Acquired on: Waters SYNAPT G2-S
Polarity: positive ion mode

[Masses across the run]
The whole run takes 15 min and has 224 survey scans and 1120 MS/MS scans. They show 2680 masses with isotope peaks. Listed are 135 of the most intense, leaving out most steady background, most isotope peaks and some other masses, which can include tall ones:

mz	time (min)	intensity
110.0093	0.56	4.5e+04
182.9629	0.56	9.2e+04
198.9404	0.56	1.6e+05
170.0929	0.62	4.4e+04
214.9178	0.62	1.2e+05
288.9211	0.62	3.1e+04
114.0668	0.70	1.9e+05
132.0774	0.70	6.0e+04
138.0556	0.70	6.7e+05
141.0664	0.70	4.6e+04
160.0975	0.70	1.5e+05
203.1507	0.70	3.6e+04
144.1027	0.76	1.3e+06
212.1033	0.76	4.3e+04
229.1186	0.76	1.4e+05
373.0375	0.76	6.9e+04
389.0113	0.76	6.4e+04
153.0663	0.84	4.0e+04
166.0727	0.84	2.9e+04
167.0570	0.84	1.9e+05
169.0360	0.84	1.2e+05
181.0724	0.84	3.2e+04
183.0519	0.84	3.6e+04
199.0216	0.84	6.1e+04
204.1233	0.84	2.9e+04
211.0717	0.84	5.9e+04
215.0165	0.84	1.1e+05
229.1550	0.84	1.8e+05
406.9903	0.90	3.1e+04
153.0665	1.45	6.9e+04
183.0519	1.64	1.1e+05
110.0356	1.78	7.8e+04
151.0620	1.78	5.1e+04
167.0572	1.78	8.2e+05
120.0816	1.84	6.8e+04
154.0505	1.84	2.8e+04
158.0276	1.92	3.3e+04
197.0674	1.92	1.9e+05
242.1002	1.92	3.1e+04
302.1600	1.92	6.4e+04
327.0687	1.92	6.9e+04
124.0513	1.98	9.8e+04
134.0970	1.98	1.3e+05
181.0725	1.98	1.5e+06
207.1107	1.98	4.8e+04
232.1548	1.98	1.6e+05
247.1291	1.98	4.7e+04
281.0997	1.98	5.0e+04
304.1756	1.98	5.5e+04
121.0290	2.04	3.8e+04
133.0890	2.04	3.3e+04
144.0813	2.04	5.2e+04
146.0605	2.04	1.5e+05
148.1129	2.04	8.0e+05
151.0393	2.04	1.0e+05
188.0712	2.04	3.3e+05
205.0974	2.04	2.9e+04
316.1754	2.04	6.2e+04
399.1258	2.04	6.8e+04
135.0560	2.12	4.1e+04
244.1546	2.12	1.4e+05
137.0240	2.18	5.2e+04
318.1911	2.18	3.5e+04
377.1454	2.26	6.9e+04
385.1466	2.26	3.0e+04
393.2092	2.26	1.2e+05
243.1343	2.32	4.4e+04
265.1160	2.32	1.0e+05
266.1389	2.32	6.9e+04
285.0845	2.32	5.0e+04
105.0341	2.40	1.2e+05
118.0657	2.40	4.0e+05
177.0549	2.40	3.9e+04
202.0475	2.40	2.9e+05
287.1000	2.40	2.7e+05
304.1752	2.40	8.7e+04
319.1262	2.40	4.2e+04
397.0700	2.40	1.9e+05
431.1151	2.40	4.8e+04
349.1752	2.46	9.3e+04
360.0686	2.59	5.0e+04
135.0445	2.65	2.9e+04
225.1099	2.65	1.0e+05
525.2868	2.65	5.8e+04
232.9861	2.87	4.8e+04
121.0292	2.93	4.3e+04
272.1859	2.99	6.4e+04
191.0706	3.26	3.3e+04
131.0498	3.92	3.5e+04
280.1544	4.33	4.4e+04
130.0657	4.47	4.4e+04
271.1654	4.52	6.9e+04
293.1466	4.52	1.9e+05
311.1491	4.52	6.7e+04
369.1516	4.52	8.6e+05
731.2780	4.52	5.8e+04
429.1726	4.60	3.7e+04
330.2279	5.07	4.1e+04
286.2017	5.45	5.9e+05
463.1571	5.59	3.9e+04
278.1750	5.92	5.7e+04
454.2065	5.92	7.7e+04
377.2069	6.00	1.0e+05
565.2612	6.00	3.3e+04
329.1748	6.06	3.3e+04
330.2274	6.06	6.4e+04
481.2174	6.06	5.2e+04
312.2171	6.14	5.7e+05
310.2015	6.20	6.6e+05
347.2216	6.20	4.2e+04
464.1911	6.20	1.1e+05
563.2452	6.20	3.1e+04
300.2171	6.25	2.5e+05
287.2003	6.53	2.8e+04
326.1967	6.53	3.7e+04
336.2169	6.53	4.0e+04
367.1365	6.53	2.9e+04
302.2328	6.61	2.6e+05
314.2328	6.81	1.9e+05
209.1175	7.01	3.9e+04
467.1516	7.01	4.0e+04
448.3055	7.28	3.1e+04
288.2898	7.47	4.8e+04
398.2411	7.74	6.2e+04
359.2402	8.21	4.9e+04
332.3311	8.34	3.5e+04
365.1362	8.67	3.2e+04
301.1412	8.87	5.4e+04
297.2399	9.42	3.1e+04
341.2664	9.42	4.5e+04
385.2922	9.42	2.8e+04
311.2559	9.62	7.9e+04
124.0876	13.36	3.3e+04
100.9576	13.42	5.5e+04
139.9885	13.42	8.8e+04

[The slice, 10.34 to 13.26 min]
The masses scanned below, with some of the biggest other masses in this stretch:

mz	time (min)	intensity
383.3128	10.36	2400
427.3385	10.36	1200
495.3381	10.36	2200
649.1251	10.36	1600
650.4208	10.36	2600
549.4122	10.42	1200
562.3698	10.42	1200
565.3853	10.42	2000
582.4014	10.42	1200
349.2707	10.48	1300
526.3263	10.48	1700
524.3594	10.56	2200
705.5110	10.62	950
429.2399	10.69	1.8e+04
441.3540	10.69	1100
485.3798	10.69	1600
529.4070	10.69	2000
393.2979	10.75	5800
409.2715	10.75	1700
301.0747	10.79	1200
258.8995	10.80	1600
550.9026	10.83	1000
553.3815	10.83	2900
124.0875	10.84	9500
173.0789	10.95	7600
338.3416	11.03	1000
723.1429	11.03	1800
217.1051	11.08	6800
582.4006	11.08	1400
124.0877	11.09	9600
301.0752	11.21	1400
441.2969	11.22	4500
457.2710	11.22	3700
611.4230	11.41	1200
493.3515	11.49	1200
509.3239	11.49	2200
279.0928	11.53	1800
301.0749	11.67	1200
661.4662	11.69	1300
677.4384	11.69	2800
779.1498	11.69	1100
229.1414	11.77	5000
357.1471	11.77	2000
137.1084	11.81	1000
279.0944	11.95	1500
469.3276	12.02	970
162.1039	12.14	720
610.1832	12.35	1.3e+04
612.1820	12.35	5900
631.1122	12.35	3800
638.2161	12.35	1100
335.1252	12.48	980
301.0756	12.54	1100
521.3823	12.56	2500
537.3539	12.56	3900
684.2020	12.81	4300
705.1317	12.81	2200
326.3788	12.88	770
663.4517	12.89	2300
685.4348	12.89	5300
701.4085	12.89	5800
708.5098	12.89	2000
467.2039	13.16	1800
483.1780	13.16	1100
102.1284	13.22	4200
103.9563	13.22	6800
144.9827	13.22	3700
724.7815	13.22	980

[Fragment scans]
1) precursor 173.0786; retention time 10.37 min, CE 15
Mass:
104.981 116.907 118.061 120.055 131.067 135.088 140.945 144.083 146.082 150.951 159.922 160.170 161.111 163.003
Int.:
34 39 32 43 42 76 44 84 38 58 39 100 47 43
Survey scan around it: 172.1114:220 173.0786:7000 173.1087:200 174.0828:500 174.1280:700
Precursor loses C2H2O to 131.067.

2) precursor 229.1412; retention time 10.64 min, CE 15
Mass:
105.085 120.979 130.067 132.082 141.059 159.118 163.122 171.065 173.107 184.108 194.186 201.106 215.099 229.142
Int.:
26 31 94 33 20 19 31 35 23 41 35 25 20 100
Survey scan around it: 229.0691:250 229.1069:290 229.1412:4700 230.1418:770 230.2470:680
Unassigned.

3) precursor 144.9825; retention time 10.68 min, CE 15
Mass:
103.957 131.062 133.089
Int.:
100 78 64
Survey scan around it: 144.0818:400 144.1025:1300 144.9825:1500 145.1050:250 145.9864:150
Ion formula probably C5H2N2NaS+. The spectrum may be mixed.

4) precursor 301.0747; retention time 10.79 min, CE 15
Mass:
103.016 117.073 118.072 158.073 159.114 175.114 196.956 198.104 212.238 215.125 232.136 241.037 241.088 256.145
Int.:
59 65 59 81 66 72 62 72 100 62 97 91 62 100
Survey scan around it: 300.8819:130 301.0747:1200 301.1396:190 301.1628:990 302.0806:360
The ion is C18H15NaOP+. This ion alone may not settle the call. Some main peaks are unassigned, so the spectrum may be mixed. The spectrum may be mixed.

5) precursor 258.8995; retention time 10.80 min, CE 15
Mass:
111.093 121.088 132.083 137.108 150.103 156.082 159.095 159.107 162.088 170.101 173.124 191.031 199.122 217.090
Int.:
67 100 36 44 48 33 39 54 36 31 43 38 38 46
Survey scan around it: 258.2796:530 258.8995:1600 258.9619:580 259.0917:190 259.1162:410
Unknown. The spectrum may be mixed.

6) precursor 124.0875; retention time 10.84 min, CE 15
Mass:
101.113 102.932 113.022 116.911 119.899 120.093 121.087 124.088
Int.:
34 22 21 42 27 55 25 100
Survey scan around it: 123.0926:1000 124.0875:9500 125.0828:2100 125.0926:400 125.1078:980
The ion is C6H10N3+. A better scan would help confirm this. Some main peaks are unassigned, so the spectrum may be mixed.

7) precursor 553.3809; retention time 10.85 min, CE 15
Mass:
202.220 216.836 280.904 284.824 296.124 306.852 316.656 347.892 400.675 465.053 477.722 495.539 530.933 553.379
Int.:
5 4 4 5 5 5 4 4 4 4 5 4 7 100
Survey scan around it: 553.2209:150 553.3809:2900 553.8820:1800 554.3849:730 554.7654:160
Reads as multiply charged ion. This ion alone may not settle the call. The spectrum may be mixed.

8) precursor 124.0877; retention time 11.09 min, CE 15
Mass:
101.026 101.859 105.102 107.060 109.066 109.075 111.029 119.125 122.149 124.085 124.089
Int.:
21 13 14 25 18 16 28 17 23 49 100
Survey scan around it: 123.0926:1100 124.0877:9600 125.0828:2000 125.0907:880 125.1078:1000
The ion is C6H10N3+. A better scan would help confirm this.

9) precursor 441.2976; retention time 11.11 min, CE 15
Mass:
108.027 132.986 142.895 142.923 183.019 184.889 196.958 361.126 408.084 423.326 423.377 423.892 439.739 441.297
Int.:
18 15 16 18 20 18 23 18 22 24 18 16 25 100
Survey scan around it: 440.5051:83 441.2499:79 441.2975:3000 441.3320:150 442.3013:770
The ion is C26H42NaO4+. This ion alone may not settle the call. Some main peaks are unassigned, so the spectrum may be mixed.

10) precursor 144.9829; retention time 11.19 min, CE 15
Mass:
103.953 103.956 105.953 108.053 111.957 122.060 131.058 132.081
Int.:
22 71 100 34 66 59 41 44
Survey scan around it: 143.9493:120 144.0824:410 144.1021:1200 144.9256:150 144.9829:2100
Ion formula probably C5H2N2NaS+. A better scan would help confirm this. Some main peaks are unassigned, so the spectrum may be mixed.

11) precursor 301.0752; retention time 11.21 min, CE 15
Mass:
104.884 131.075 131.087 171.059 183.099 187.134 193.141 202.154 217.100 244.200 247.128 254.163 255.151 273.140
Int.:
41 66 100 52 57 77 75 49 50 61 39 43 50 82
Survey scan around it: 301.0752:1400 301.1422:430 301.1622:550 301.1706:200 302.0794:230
The ion is C18H15NaOP+. This ion alone may not settle the call. Some main peaks are unassigned, so the spectrum may be mixed. The spectrum may be mixed.

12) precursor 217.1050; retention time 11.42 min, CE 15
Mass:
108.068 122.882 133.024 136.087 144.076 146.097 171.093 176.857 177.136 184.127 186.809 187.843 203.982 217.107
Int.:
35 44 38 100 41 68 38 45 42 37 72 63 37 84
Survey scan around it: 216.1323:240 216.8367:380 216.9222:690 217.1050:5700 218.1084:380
Low-mass fragments fit 144.076 C5H10N3O2+.

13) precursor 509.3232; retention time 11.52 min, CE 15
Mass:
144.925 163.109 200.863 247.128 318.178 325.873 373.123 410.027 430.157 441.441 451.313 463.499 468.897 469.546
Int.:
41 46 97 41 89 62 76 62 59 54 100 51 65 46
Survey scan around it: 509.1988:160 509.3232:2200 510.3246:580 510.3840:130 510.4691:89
Ion formula probably C27H50KO6+. This ion alone may not settle the call. Some main peaks are unassigned, so the spectrum may be mixed.

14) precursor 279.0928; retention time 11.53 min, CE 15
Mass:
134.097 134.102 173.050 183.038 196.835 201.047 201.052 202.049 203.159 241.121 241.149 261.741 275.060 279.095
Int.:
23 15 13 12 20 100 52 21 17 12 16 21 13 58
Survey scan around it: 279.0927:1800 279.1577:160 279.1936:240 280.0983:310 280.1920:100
[M+H]+ of C18H15OP, probably Triphenylphosphine oxide, O=P(c1ccccc1)(c1ccccc1)c1ccccc1. Some main peaks are unassigned, so the spectrum may be mixed.

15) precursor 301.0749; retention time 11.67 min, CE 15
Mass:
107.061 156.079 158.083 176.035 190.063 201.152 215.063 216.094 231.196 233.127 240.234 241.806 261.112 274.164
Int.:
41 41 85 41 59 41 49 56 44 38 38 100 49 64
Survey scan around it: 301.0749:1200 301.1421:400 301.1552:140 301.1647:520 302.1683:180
The ion is C18H15NaOP+. This ion alone may not settle the call. Some main peaks are unassigned, so the spectrum may be mixed. The spectrum may be mixed.

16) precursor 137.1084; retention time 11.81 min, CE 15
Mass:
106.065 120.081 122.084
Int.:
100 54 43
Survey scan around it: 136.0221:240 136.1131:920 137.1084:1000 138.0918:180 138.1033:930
Ion C8H13N2+, likely [M+H]+ of C8H12N2; structure open. The spectrum may be mixed.
Ranked candidates for C8H12N2 [M+H]+: 2,5-dimethyl-p-phenylenediamine, Cc1cc(N)c(C)cc1N (10%); Cc1cc(N)c(N)cc1C (4%); 4-methanimidoylhepta-2,4,6-trien-3-amine, C=CC=C(C=N)C(N)=CC (3%); something else (83%)
Fragment ions: 120.081: C8H10N+ loss of NH3; 106.065: C7H8N+ loss of CH5N

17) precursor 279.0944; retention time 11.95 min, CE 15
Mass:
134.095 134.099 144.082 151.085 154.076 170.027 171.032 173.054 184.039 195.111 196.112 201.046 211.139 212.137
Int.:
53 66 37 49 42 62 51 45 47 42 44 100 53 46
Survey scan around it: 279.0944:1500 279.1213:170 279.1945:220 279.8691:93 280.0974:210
The ion is C18H16OP+. A better scan would help confirm this. Some main peaks are unassigned, so the spectrum may be mixed.

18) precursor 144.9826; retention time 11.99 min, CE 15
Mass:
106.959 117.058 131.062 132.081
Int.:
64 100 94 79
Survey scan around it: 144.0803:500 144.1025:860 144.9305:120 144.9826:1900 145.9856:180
Ion formula probably C5H2N2NaS+. Some main peaks are unassigned, so the spectrum may be mixed.

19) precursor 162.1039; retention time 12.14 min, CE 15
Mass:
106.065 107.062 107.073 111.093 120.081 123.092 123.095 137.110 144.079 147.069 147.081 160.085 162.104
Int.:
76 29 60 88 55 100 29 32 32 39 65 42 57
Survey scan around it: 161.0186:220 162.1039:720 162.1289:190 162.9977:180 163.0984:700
Ion formula probably C9H12N3+. A better scan would help confirm this. The spectrum may be mixed.

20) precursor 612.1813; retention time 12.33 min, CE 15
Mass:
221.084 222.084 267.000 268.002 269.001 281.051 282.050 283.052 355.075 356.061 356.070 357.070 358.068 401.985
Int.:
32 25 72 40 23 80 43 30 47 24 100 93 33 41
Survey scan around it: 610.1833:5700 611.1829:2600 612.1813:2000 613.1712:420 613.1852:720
Reads as siloxane background ion. A better scan would help confirm this.

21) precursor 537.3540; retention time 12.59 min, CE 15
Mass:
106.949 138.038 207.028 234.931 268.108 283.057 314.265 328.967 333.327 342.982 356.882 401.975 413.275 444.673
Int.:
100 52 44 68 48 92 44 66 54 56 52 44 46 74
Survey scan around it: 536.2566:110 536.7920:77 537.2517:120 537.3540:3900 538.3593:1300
Ion formula probably C29H54KO6+. This ion alone may not settle the call. Some main peaks are unassigned, so the spectrum may be mixed.

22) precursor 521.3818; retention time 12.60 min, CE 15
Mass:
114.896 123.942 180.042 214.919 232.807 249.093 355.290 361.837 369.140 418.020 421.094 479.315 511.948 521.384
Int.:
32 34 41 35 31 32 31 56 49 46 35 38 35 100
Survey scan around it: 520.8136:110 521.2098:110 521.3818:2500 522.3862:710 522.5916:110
Ion formula probably C29H54NaO6+. A better scan would help confirm this. Some main peaks are unassigned, so the spectrum may be mixed.

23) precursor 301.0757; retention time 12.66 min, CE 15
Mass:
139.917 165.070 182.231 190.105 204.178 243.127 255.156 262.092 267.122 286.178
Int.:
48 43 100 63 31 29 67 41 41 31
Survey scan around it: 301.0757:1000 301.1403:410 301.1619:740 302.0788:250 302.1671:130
The ion is C18H15NaOP+. This ion alone may not settle the call. Some main peaks are unassigned, so the spectrum may be mixed. The spectrum may be mixed.

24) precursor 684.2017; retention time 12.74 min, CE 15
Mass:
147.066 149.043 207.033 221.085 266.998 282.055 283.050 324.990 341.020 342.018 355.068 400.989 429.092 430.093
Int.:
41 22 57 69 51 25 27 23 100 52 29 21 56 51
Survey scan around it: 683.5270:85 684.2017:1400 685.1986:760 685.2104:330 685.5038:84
Reads as siloxane background ion. A better scan would help confirm this.

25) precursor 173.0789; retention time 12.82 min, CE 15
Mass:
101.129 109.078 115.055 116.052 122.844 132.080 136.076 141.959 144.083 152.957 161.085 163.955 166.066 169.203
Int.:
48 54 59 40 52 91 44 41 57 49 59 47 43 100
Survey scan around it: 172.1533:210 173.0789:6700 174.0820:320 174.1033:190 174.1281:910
Unknown.

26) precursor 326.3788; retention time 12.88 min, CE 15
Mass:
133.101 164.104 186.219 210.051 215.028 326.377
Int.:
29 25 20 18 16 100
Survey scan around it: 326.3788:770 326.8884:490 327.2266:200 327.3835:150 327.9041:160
Ion formula probably C22H48N+. The spectrum may be mixed.

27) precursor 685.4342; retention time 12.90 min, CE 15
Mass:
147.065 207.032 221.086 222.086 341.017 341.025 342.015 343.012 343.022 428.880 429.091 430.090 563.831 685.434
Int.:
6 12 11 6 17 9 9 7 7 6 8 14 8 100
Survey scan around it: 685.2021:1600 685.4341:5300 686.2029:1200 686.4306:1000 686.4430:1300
Ion formula probably C42H63NaO4P+. This ion alone may not settle the call.

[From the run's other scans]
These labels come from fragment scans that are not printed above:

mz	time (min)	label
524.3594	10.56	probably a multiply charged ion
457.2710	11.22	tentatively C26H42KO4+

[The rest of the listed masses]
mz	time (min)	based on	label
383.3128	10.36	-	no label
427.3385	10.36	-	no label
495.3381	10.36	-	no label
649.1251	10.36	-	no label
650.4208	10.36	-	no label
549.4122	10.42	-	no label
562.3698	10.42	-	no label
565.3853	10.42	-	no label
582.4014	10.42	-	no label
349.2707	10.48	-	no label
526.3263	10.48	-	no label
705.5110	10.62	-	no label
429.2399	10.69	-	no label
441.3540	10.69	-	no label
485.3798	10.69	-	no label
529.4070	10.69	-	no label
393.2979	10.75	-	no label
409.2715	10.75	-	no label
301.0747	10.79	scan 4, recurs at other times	probably C18H15NaOP+ (the spectrum may be mixed) (perhaps background, or a peak's tail)
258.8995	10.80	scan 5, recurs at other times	no label (perhaps background, or a peak's tail)
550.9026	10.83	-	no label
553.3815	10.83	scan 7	probably a multiply charged ion
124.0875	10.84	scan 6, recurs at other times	probably C6H10N3+ (the spectrum may be mixed) (perhaps background, or a peak's tail)
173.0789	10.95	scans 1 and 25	no label
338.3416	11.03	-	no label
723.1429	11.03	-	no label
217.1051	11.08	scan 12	no label
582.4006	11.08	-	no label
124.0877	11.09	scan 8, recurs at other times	probably C6H10N3+ (perhaps background, or a peak's tail)
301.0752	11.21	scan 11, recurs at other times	probably C18H15NaOP+ (the spectrum may be mixed) (perhaps background, or a peak's tail)
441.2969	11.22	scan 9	probably C26H42NaO4+ (the spectrum may be mixed)
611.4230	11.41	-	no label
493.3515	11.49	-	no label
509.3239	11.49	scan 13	tentatively C27H50KO6+ (the spectrum may be mixed)
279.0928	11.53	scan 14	likely Triphenylphosphine oxide, C18H15OP [M+H]+ (the spectrum may be mixed), usually a lab contaminant
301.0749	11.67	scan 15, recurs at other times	probably C18H15NaOP+ (the spectrum may be mixed) (perhaps background, or a peak's tail)
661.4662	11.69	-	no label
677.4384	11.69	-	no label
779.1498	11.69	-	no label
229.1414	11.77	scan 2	no label
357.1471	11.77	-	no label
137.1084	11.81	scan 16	probably C8H12N2 [M+H]+ (the spectrum may be mixed)
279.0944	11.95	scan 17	probably C18H16OP+ (the spectrum may be mixed)
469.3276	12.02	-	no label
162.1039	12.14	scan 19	tentatively C9H12N3+ (the spectrum may be mixed)
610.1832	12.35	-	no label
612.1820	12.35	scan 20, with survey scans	probably an isotope peak of 610.1832
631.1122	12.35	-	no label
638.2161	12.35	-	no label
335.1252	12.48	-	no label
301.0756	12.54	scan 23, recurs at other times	probably C18H15NaOP+ (the spectrum may be mixed) (perhaps background, or a peak's tail)
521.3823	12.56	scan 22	tentatively C29H54NaO6+ (the spectrum may be mixed)
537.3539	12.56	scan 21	tentatively C29H54KO6+ (the spectrum may be mixed)
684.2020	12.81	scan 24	probably a siloxane background ion
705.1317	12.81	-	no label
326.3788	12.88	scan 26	tentatively C22H48N+ (the spectrum may be mixed)
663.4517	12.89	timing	probably [M+H]+ of the molecule that gives 685.4348 (tentatively C42H63O4P)
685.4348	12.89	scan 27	tentatively C42H63NaO4P+, which with 663.4517 and 701.4085 fits [M+Na]+ of C42H63O4P
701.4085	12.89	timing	probably [M+K]+ of the molecule that gives 685.4348 (tentatively C42H63O4P)
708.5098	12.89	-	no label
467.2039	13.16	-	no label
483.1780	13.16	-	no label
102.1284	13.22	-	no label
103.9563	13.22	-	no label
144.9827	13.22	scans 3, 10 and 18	tentatively C5H2N2NaS+ (the spectrum may be mixed)
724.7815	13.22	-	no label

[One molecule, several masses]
- At 12.89 min, 3 masses probably come from one molecule, C42H63O4P: 685.4348 [M+Na]+, 663.4517 [M+H]+ and 701.4085 [M+K]+.